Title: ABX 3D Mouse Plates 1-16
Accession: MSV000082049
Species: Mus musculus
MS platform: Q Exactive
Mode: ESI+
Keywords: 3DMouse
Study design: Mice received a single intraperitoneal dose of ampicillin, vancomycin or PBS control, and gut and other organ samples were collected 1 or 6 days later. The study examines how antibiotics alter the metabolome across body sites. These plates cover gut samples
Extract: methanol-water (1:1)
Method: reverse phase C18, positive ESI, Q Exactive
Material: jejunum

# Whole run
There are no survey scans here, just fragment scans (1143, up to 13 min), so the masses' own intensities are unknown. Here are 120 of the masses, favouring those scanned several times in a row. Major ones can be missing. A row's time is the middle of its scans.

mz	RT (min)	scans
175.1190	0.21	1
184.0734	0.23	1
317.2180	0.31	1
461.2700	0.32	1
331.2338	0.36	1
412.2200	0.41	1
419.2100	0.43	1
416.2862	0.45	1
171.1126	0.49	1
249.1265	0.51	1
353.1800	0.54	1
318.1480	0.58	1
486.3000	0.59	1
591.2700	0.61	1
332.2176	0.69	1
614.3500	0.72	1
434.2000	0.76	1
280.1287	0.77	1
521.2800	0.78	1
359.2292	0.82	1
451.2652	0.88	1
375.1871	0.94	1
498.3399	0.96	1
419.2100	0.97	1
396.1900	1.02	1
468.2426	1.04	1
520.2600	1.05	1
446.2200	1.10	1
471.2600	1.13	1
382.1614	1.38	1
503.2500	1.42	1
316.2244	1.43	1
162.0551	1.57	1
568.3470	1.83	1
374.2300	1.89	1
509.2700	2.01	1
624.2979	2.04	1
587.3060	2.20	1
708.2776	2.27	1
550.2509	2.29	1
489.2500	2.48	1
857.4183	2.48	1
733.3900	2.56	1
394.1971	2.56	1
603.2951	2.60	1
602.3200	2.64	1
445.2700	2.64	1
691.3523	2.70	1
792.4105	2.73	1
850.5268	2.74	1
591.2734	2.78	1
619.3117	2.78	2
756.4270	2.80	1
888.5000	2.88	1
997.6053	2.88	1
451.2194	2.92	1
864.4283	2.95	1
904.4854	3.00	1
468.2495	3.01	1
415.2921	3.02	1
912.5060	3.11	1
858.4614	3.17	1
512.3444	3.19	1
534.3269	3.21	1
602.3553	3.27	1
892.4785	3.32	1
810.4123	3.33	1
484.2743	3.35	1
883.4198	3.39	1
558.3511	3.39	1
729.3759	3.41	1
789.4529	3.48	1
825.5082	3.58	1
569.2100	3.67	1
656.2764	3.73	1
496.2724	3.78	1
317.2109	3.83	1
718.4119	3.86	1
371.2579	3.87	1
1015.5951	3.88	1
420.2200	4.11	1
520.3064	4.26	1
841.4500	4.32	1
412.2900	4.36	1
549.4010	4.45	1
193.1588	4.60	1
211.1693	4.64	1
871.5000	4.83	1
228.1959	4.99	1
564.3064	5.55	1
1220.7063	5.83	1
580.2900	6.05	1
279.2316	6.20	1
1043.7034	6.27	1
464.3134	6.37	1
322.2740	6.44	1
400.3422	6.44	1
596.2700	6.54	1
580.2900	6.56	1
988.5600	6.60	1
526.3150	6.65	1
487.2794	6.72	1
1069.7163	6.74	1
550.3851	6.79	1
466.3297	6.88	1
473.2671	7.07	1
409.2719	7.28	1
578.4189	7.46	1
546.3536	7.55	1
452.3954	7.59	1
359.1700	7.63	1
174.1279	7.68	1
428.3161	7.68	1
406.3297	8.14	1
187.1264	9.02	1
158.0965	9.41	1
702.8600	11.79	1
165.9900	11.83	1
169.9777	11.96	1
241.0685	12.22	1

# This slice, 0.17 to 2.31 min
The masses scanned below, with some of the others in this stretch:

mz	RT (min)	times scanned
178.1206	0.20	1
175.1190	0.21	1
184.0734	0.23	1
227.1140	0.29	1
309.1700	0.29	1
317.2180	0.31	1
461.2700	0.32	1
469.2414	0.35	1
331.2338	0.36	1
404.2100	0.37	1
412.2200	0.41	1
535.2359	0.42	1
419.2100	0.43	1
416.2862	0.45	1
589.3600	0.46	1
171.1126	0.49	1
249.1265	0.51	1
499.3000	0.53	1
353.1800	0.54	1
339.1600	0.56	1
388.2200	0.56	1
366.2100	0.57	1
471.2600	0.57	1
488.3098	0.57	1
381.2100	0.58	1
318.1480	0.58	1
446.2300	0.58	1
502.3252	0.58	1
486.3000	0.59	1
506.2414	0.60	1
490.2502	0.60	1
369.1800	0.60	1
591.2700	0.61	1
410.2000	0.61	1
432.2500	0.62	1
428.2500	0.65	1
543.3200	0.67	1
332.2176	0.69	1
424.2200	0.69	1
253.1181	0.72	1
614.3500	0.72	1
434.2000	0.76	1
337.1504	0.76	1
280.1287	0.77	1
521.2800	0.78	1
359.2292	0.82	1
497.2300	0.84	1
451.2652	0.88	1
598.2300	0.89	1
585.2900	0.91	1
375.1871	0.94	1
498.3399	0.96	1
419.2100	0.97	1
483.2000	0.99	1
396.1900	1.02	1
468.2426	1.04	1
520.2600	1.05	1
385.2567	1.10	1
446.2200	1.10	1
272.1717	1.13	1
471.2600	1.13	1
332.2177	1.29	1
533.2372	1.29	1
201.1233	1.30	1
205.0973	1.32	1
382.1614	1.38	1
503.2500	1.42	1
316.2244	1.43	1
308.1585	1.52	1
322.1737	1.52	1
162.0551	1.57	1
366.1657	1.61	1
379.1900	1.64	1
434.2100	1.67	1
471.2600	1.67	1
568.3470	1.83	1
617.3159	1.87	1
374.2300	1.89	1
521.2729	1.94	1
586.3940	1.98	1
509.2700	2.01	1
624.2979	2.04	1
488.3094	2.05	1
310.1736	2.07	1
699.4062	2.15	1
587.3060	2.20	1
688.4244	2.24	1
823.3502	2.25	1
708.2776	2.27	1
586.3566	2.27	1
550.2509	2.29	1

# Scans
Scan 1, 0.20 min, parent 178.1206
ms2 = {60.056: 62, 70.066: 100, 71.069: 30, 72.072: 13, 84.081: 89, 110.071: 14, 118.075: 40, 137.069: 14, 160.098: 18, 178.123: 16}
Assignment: Ion C11H16NO+, likely [M+H]+ of C11H15NO; structure open. Estimated probability 0.83.
Annotated peaks: 178.123 C11H16NO+ precursor; 84.081 C5H10N+ loss of C6H6O; 70.066 C4H8N+

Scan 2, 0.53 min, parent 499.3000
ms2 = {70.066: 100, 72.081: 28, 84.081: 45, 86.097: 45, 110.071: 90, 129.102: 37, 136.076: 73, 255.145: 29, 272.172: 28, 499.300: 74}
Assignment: Small ions: 136.076 C8H10NO+, 110.071 C5H8N3+, 86.097 C5H12N+, 84.081 C5H10N+, 72.081 C4H10N+, 70.066 C4H8N+. Often a marker: 136.076 (tyrosine immonium), 110.071 (histidine immonium), 86.097 (leucine or isoleucine immonium); isomers are possible.

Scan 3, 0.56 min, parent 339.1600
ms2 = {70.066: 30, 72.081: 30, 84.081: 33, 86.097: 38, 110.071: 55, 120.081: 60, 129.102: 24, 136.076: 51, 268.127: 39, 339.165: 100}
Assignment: Small ions: 136.076 C8H10NO+, 120.081 C8H10N+, 110.071 C5H8N3+, 86.097 C5H12N+, 84.081 C5H10N+, 72.081 C4H10N+, 70.066 C4H8N+. Often a marker: 136.076 (tyrosine immonium), 120.081 (phenylalanine immonium), 110.071 (histidine immonium); isomers are possible. Tentative formulas, best first: C14H23N6O2S+ 0.11.

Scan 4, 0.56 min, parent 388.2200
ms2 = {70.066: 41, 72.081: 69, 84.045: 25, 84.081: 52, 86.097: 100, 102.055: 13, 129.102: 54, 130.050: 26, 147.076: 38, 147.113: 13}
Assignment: [M+H]+ of C16H29N5O6; a weak lead is Gln-Leu-Gln, CC(C)CC(NC(=O)C(N)CCC(N)=O)C(=O)NC(CCC(N)=O)C(=O)O or something close to it. Estimated probability 0.51. Class: Polypeptides.
Annotated peaks: 147.113 C6H15N2O2+; 147.076 C5H11N2O3+; 130.050 C5H8NO3+; 102.055 C4H8NO2+; 86.097 C5H12N+; 84.081 C5H10N+; 84.045 C4H6NO+; 72.081 C4H10N+; 70.066 C4H8N+
Ranked candidates for C16H29N5O6 [M+H]+: Gln-Leu-Gln, CC(C)CC(NC(=O)C(N)CCC(N)=O)C(=O)NC(CCC(N)=O)C(=O)O 0.15; other 0.85

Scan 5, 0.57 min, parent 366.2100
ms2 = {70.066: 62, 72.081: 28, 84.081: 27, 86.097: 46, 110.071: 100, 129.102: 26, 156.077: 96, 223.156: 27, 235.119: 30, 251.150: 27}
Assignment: Small ions: 156.077 C6H10N3O2+, 110.071 C5H8N3+, 86.097 C5H12N+, 84.081 C5H10N+, 72.081 C4H10N+, 70.066 C4H8N+. Often a marker: 110.071 (histidine immonium), 86.097 (leucine or isoleucine immonium), 84.081 (lysine or pipecolate immonium); isomers are possible.

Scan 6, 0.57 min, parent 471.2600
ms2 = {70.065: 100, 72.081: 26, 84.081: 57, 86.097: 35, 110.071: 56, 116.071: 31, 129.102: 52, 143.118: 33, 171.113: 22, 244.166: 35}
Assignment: Small ions: 171.113 C8H15N2O2+, 143.118 C7H15N2O+, 116.071 C5H10NO2+, 110.071 C5H8N3+, 86.097 C5H12N+, 84.081 C5H10N+, 72.081 C4H10N+, 70.065 C4H8N+. Often a marker: 110.071 (histidine immonium), 86.097 (leucine or isoleucine immonium), 84.081 (lysine or pipecolate immonium); isomers are possible. Tentative formulas, best first: C25H35N4O5+ 0.27.

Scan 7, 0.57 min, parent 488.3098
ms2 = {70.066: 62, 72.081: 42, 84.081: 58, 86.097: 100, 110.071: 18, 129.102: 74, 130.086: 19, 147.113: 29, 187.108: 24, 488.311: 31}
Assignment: Ion C22H42N5O7+, likely [M+H]+ of C22H41N5O7; structure open. Estimated probability 0.86. Class: Polypeptides.
Annotated peaks: 488.311 C22H42N5O7+ precursor; 187.108 C8H15N2O3+; 147.113 C6H15N2O2+; 130.086 C6H12NO2+; 110.071 C5H8N3+; 86.097 C5H12N+; 84.081 C5H10N+; 72.081 C4H10N+; 70.066 C4H8N+
Ranked candidates for C22H41N5O7 [M+H]+: CC(C)CC(NC(=O)C(N)CCC(=O)O)C(=O)NC(C(=O)NC(CCCCN)C(=O)O)C(C)C (in silico) 0.05; CCC(C)C(NC(=O)C(N)CCC(=O)O)C(=O)NC(C(=O)NC(CCCCN)C(=O)O)C(C)C (in silico) 0.03; CC(C)CC(N)C(=O)NC(CCC(=O)O)C(=O)NC(C(=O)NC(CCCCN)C(=O)O)C(C)C (in silico) 0.03; other 0.89

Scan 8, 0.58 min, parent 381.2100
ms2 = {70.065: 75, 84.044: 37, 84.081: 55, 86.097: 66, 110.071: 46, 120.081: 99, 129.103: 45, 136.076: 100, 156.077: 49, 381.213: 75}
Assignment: Ion C16H30N4NaO5+, likely [M+Na]+ of C16H30N4O5; structure open. Estimated probability 0.75.
Annotated peaks: 381.213 C16H30N4NaO5+ precursor; 156.077 C6H10N3O2+; 136.076 C8H10NO+; 120.081 C8H10N+; 110.071 C5H8N3+; 86.097 C5H12N+; 84.081 C5H10N+; 84.044 C4H6NO+; 70.065 C4H8N+

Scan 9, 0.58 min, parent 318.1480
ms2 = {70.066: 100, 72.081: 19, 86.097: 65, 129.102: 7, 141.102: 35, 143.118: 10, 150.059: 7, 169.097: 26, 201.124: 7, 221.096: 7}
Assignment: [M+H]+ of C13H23N3O4S; a weak lead is Pro-Ala-Met, CSCCC(NC(=O)C(C)NC(=O)C1CCCN1)C(=O)O or something close to it. Estimated probability 0.54. Class: Carboxylic acids and derivatives.
Annotated peaks: 221.096 C8H17N2O3S+ loss of C5H7NO; 201.124 C9H17N2O3+; 169.097 C8H13N2O2+; 150.059 C5H12NO2S+; 143.118 C7H15N2O+; 141.102 C7H13N2O+; 86.097 C5H12N+; 72.081 C4H10N+; 70.066 C4H8N+

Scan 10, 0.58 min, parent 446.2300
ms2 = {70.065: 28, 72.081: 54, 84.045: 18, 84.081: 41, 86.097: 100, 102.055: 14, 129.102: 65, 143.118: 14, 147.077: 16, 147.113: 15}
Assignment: Small ions: 147.113 C6H15N2O2+, 147.077 C5H11N2O3+, 143.118 C7H15N2O+, 102.055 C4H8NO2+, 86.097 C5H12N+, 84.081 C5H10N+, 84.045 C4H6NO+, 72.081 C4H10N+, 70.065 C4H8N+. Often a marker: 86.097 (leucine or isoleucine immonium), 84.081 (lysine or pipecolate immonium), 84.045 (glutamate or glutamine fragment); isomers are possible.

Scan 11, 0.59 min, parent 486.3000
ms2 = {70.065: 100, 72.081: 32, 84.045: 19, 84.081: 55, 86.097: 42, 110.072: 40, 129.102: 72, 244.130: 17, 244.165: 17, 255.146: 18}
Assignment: Small ions: 110.072 C5H8N3+, 86.097 C5H12N+, 84.081 C5H10N+, 84.045 C4H6NO+, 72.081 C4H10N+, 70.065 C4H8N+. Often a marker: 110.072 (histidine immonium), 86.097 (leucine or isoleucine immonium), 84.081 (lysine or pipecolate immonium); isomers are possible. Tentative formulas, best first: C24H44N3O5S+ 0.42.

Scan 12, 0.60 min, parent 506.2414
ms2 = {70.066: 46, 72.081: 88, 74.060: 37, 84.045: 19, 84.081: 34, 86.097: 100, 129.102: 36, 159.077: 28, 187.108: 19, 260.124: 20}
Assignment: Small ions: 159.077 C6H11N2O3+, 86.097 C5H12N+, 84.081 C5H10N+, 84.045 C4H6NO+, 74.060 C3H8NO+, 72.081 C4H10N+, 70.066 C4H8N+. Often a marker: 86.097 (leucine or isoleucine immonium), 84.081 (lysine or pipecolate immonium), 84.045 (glutamate or glutamine fragment); isomers are possible.

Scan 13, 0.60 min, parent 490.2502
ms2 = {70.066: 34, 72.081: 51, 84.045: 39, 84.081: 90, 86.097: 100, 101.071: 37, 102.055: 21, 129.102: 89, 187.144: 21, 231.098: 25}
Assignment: The ion is C20H36N5O9+. A better scan would help confirm this. Estimated probability 0.91.
Annotated peaks: 231.098 C9H15N2O5+; 187.144 C9H19N2O2+; 102.055 C4H8NO2+; 101.071 C4H9N2O+; 86.097 C5H12N+; 84.081 C5H10N+; 84.045 C4H6NO+; 72.081 C4H10N+; 70.066 C4H8N+

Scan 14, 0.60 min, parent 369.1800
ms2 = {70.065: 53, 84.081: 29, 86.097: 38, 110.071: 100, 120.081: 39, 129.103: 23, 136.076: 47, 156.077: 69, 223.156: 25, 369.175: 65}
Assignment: Small ions: 156.077 C6H10N3O2+, 136.076 C8H10NO+, 120.081 C8H10N+, 110.071 C5H8N3+, 86.097 C5H12N+, 84.081 C5H10N+, 70.065 C4H8N+. Often a marker: 136.076 (tyrosine immonium), 120.081 (phenylalanine immonium), 110.071 (histidine immonium); isomers are possible.

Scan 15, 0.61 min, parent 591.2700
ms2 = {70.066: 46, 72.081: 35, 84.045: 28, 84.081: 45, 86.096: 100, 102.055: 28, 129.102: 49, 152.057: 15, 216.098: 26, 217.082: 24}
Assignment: Small ions: 102.055 C4H8NO2+, 86.096 C5H12N+, 84.081 C5H10N+, 84.045 C4H6NO+, 72.081 C4H10N+, 70.066 C4H8N+. Often a marker: 86.096 (leucine or isoleucine immonium), 84.081 (lysine or pipecolate immonium), 84.045 (glutamate or glutamine fragment); isomers are possible.

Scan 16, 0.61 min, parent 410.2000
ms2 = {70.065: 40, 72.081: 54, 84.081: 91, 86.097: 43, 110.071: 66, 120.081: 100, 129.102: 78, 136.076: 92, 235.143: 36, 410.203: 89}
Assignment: Ion C16H29N5NaO6+, likely [M+Na]+ of C16H29N5O6; structure open. A better scan would help confirm this. Estimated probability 0.86.
Annotated peaks: 410.203 C16H29N5NaO6+ precursor; 235.143 C11H17N5O+•; 136.076 C8H10NO+; 120.081 C8H10N+; 110.071 C5H8N3+; 86.097 C5H12N+; 84.081 C5H10N+; 72.081 C4H10N+; 70.065 C4H8N+

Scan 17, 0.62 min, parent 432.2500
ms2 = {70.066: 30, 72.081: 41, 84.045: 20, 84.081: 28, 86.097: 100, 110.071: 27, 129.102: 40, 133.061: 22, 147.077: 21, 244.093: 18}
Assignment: Small ions: 147.077 C5H11N2O3+, 110.071 C5H8N3+, 86.097 C5H12N+, 84.081 C5H10N+, 84.045 C4H6NO+, 72.081 C4H10N+, 70.066 C4H8N+. Often a marker: 110.071 (histidine immonium), 86.097 (leucine or isoleucine immonium), 84.081 (lysine or pipecolate immonium); isomers are possible. Tentative formulas, best first: C23H34N3O5+ 0.28.

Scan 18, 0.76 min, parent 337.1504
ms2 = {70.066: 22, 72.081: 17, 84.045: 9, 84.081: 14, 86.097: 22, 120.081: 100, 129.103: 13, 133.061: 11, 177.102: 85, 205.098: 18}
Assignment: [M+H]+ of C15H20N4O5; a weak lead is NCC(=O)NC(Cc1ccccc1)C(=O)NCC(=O)NCC(=O)O or something close to it. Estimated probability 0.52.
Annotated peaks: 205.098 C11H13N2O2+; 177.102 C10H13N2O+; 133.061 C4H9N2O3+; 120.081 C8H10N+; 86.097 C5H12N+; 84.081 C5H10N+; 84.045 C4H6NO+; 72.081 C4H10N+; 70.066 C4H8N+

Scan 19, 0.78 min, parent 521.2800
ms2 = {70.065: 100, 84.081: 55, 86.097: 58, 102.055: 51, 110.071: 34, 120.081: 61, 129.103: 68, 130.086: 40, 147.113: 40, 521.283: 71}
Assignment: Small ions: 147.113 C6H15N2O2+, 130.086 C6H12NO2+, 120.081 C8H10N+, 110.071 C5H8N3+, 102.055 C4H8NO2+, 86.097 C5H12N+, 84.081 C5H10N+, 70.065 C4H8N+. Often a marker: 120.081 (phenylalanine immonium), 110.071 (histidine immonium), 86.097 (leucine or isoleucine immonium); isomers are possible. Tentative formulas, best first: C26H41N4O5S+ 0.08.

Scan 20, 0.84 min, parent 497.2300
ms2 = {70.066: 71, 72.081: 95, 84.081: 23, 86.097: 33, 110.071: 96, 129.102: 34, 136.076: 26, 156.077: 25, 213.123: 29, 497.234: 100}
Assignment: Small ions: 156.077 C6H10N3O2+, 136.076 C8H10NO+, 110.071 C5H8N3+, 86.097 C5H12N+, 84.081 C5H10N+, 72.081 C4H10N+, 70.066 C4H8N+. Often a marker: 136.076 (tyrosine immonium), 110.071 (histidine immonium), 86.097 (leucine or isoleucine immonium); isomers are possible.

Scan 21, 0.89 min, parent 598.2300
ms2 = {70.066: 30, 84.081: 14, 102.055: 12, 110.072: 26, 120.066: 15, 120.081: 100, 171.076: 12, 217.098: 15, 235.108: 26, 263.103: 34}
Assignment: Small ions: 171.076 C7H11N2O3+, 120.081 C8H10N+, 120.066 C4H10NO3+, 110.072 C5H8N3+, 102.055 C4H8NO2+, 84.081 C5H10N+, 70.066 C4H8N+. Often a marker: 120.081 (phenylalanine immonium), 110.072 (histidine immonium), 70.066 (proline immonium); isomers are possible.

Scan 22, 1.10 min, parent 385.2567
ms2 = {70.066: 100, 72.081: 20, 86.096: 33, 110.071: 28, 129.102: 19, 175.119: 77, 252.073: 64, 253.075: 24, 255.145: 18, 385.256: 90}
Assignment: Ion C17H33N6O4+, likely [M+H]+ of C17H32N6O4; structure open. Estimated probability 0.89.
Annotated peaks: 385.256 C17H33N6O4+ precursor; 255.145 C11H19N4O3+; 175.119 C6H15N4O2+; 110.071 C5H8N3+; 86.096 C5H12N+; 72.081 C4H10N+; 70.066 C4H8N+

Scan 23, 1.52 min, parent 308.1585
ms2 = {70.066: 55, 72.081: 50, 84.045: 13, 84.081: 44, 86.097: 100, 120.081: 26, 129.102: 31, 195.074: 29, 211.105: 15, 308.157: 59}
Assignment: Small ions: 120.081 C8H10N+, 86.097 C5H12N+, 84.081 C5H10N+, 84.045 C4H6NO+, 72.081 C4H10N+, 70.066 C4H8N+. Often a marker: 120.081 (phenylalanine immonium), 86.097 (leucine or isoleucine immonium), 84.081 (lysine or pipecolate immonium); isomers are possible. Tentative formulas, best first: C13H23N3NaO4+ 0.11.

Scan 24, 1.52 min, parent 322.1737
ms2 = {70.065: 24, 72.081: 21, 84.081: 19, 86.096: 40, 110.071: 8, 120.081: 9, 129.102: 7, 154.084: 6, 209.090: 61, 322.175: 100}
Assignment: Tentative composition C14H25N3NaO4+. Estimated probability 0.65.
Annotated peaks: 322.175 C14H25N3NaO4+ precursor; 209.090 C8H14N2NaO3+; 154.084 C6H13NNaO2+; 120.081 C8H10N+; 110.071 C5H8N3+; 86.096 C5H12N+; 84.081 C5H10N+; 72.081 C4H10N+; 70.065 C4H8N+

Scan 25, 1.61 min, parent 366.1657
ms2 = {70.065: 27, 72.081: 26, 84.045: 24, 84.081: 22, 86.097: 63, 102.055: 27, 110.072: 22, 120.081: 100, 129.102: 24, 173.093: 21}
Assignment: [M+H]+ of C17H23N3O6; a weak lead is Glu-Ala-Phe, CC(NC(=O)C(N)CCC(=O)O)C(=O)NC(Cc1ccccc1)C(=O)O or something close to it. Estimated probability 0.52.
Annotated peaks: 173.093 C7H13N2O3+; 120.081 C8H10N+; 110.072 C5H8N3+; 102.055 C4H8NO2+; 86.097 C5H12N+; 84.081 C5H10N+; 84.045 C4H6NO+; 72.081 C4H10N+; 70.065 C4H8N+
Ranked candidates for C17H23N3O6 [M+H]+: Glu-Ala-Phe, CC(NC(=O)C(N)CCC(=O)O)C(=O)NC(Cc1ccccc1)C(=O)O 0.42; other 0.58

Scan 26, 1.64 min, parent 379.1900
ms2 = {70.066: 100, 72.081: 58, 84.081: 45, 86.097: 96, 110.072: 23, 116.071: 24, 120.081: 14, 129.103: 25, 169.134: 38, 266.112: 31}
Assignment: Small ions: 169.134 C9H17N2O+, 120.081 C8H10N+, 116.071 C5H10NO2+, 110.072 C5H8N3+, 86.097 C5H12N+, 84.081 C5H10N+, 72.081 C4H10N+, 70.066 C4H8N+. Often a marker: 110.072 (histidine immonium), 86.097 (leucine or isoleucine immonium), 84.081 (lysine or pipecolate immonium); isomers are possible. Tentative formulas, best first: C16H31N2O6S+ 0.17.

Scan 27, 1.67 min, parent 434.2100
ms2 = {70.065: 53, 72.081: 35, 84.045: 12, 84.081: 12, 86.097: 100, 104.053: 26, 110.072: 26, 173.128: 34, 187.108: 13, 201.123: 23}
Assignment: Small ions: 173.128 C8H17N2O2+, 110.072 C5H8N3+, 86.097 C5H12N+, 84.081 C5H10N+, 84.045 C4H6NO+, 72.081 C4H10N+, 70.065 C4H8N+. Often a marker: 110.072 (histidine immonium), 86.097 (leucine or isoleucine immonium), 70.065 (proline immonium); isomers are possible. Tentative formulas, best first: C22H32N3O4S+ 0.09.

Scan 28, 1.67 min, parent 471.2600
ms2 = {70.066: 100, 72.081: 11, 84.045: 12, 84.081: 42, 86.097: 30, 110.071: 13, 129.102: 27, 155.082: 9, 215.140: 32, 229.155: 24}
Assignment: Small ions: 155.082 C7H11N2O2+, 110.071 C5H8N3+, 86.097 C5H12N+, 84.081 C5H10N+, 84.045 C4H6NO+, 72.081 C4H10N+, 70.066 C4H8N+. Often a marker: 86.097 (leucine or isoleucine immonium), 84.081 (lysine or pipecolate immonium), 70.066 (proline immonium); isomers are possible. Tentative formulas, best first: C25H35N4O5+ 0.22.

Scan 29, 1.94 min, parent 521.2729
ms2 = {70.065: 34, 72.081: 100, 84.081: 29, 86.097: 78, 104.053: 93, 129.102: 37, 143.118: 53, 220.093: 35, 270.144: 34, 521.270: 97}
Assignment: Small ions: 143.118 C7H15N2O+, 86.097 C5H12N+, 84.081 C5H10N+, 72.081 C4H10N+, 70.065 C4H8N+. Often a marker: 86.097 (leucine or isoleucine immonium), 84.081 (lysine or pipecolate immonium), 70.065 (proline immonium); isomers are possible.

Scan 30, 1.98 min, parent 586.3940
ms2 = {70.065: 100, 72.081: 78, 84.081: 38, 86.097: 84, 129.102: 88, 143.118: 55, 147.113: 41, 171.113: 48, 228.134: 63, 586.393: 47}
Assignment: [M+H]+ of C27H51N7O7; a weak lead is CCC(C)C(NC(=O)C(CC(C)C)NC(=O)CNC(=O)C(N)C(C)C)C(=O)NCC(=O)NC(CCCCN)C(=O)O or something close to it. Estimated probability 0.51.
Annotated peaks: 586.393 C27H52N7O7+ precursor; 228.134 C10H18N3O3+; 171.113 C8H15N2O2+; 147.113 C6H15N2O2+; 143.118 C7H15N2O+; 86.097 C5H12N+; 84.081 C5H10N+; 72.081 C4H10N+; 70.065 C4H8N+

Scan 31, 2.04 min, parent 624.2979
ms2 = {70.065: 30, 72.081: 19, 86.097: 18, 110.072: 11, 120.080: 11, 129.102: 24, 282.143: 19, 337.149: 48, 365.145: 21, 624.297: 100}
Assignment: Small ions: 120.080 C8H10N+, 110.072 C5H8N3+, 86.097 C5H12N+, 72.081 C4H10N+, 70.065 C4H8N+. Often a marker: 120.080 (phenylalanine immonium), 110.072 (histidine immonium), 86.097 (leucine or isoleucine immonium); isomers are possible.

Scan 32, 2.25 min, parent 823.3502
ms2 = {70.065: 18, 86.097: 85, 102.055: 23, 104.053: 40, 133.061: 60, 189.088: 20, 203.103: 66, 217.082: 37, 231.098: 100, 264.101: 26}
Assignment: Ion C32H55N8O15S+, likely [M+H]+ of C32H54N8O15S; structure open. Estimated probability 0.90. Class: Carboxylic acids and derivatives.
Annotated peaks: 203.103 C8H15N2O4+; 133.061 C4H9N2O3+; 104.053 C4H10NS+; 102.055 C4H8NO2+; 86.097 C5H12N+; 70.065 C4H8N+

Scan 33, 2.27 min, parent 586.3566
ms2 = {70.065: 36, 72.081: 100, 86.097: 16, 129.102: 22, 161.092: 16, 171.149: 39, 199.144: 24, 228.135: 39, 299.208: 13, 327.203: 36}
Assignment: Ion C26H48N7O8+, likely [M+H]+ of C26H47N7O8; structure open. Estimated probability 0.71.
Annotated peaks: 299.208 C14H27N4O3+; 228.135 C10H18N3O3+; 199.144 C10H19N2O2+; 171.149 C9H19N2O+; 161.092 C6H13N2O3+; 86.097 C5H12N+; 72.081 C4H10N+; 70.065 C4H8N+

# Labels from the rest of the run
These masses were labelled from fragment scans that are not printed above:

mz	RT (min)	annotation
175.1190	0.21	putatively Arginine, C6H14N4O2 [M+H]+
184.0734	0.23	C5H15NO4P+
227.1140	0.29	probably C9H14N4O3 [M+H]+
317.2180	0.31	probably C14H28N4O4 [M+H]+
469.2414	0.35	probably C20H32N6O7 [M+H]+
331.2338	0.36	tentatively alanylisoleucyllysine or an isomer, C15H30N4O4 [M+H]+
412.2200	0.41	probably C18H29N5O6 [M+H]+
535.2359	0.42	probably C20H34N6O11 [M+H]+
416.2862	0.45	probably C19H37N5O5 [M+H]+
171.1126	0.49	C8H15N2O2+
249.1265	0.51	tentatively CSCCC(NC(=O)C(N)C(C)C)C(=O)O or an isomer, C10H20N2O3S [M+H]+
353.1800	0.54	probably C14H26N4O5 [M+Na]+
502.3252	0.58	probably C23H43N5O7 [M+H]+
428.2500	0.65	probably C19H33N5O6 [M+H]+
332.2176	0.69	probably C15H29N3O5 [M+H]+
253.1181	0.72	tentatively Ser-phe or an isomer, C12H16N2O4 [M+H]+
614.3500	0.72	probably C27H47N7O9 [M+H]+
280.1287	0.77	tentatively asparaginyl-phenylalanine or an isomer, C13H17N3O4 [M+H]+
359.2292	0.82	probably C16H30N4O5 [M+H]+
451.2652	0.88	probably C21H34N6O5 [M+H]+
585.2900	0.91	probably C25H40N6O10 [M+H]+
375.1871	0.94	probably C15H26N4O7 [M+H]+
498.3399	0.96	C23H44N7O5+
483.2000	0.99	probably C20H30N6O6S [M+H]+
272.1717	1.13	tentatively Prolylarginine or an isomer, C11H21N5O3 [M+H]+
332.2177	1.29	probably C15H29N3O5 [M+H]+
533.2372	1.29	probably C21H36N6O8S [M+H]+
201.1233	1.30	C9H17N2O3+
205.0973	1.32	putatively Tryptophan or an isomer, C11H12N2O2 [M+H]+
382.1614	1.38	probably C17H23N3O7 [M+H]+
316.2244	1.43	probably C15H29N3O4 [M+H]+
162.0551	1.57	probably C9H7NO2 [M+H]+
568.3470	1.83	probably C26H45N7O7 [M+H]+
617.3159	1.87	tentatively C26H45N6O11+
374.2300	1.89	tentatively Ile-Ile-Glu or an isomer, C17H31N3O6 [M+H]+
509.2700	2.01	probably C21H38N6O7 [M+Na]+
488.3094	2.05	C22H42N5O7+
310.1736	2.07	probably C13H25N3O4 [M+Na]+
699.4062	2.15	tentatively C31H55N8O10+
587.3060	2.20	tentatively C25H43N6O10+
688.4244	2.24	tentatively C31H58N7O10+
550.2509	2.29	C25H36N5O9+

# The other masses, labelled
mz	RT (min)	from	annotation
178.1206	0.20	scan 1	probably C11H15NO [M+H]+
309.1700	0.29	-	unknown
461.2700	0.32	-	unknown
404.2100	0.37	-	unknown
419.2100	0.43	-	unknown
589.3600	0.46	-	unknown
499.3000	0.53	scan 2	unknown
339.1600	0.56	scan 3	unknown
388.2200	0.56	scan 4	tentatively Gln-Leu-Gln or an isomer, C16H29N5O6 [M+H]+
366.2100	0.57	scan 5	unknown
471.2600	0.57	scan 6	unknown
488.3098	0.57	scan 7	probably C22H41N5O7 [M+H]+
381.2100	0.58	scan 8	probably C16H30N4O5 [M+Na]+
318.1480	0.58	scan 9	tentatively Pro-Ala-Met or an isomer, C13H23N3O4S [M+H]+
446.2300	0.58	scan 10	unknown
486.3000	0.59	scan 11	unknown
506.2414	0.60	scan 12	unknown
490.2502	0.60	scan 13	probably C20H36N5O9+
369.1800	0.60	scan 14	unknown
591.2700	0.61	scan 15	unknown
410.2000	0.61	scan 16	probably C16H29N5O6 [M+Na]+
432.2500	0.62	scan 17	unknown
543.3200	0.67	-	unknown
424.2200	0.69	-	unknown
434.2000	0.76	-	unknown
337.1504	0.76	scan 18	tentatively NCC(=O)NC(Cc1ccccc1)C(=O)NCC(=O)NCC(=O)O or an isomer, C15H20N4O5 [M+H]+
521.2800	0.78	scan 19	unknown
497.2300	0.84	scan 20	unknown
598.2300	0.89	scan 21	unknown
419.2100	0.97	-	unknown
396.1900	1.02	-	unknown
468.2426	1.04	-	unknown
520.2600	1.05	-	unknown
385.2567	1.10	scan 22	probably C17H32N6O4 [M+H]+
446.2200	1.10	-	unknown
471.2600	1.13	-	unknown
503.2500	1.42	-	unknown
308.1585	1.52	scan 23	unknown
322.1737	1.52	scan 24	tentatively C14H25N3NaO4+
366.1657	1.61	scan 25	tentatively Glu-Ala-Phe or an isomer, C17H23N3O6 [M+H]+
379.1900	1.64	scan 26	unknown
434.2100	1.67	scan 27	unknown
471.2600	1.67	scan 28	unknown
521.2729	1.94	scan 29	unknown
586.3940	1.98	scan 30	tentatively CCC(C)C(NC(=O)C(CC(C)C)NC(=O)CNC(=O)C(N)C(C)C)C(=O)NCC(=O)NC(CCCCN)C(=O)O or an isomer, C27H51N7O7 [M+H]+
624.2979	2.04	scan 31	unknown
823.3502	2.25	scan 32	probably C32H54N8O15S [M+H]+
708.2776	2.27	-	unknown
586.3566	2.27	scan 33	probably C26H47N7O8 [M+H]+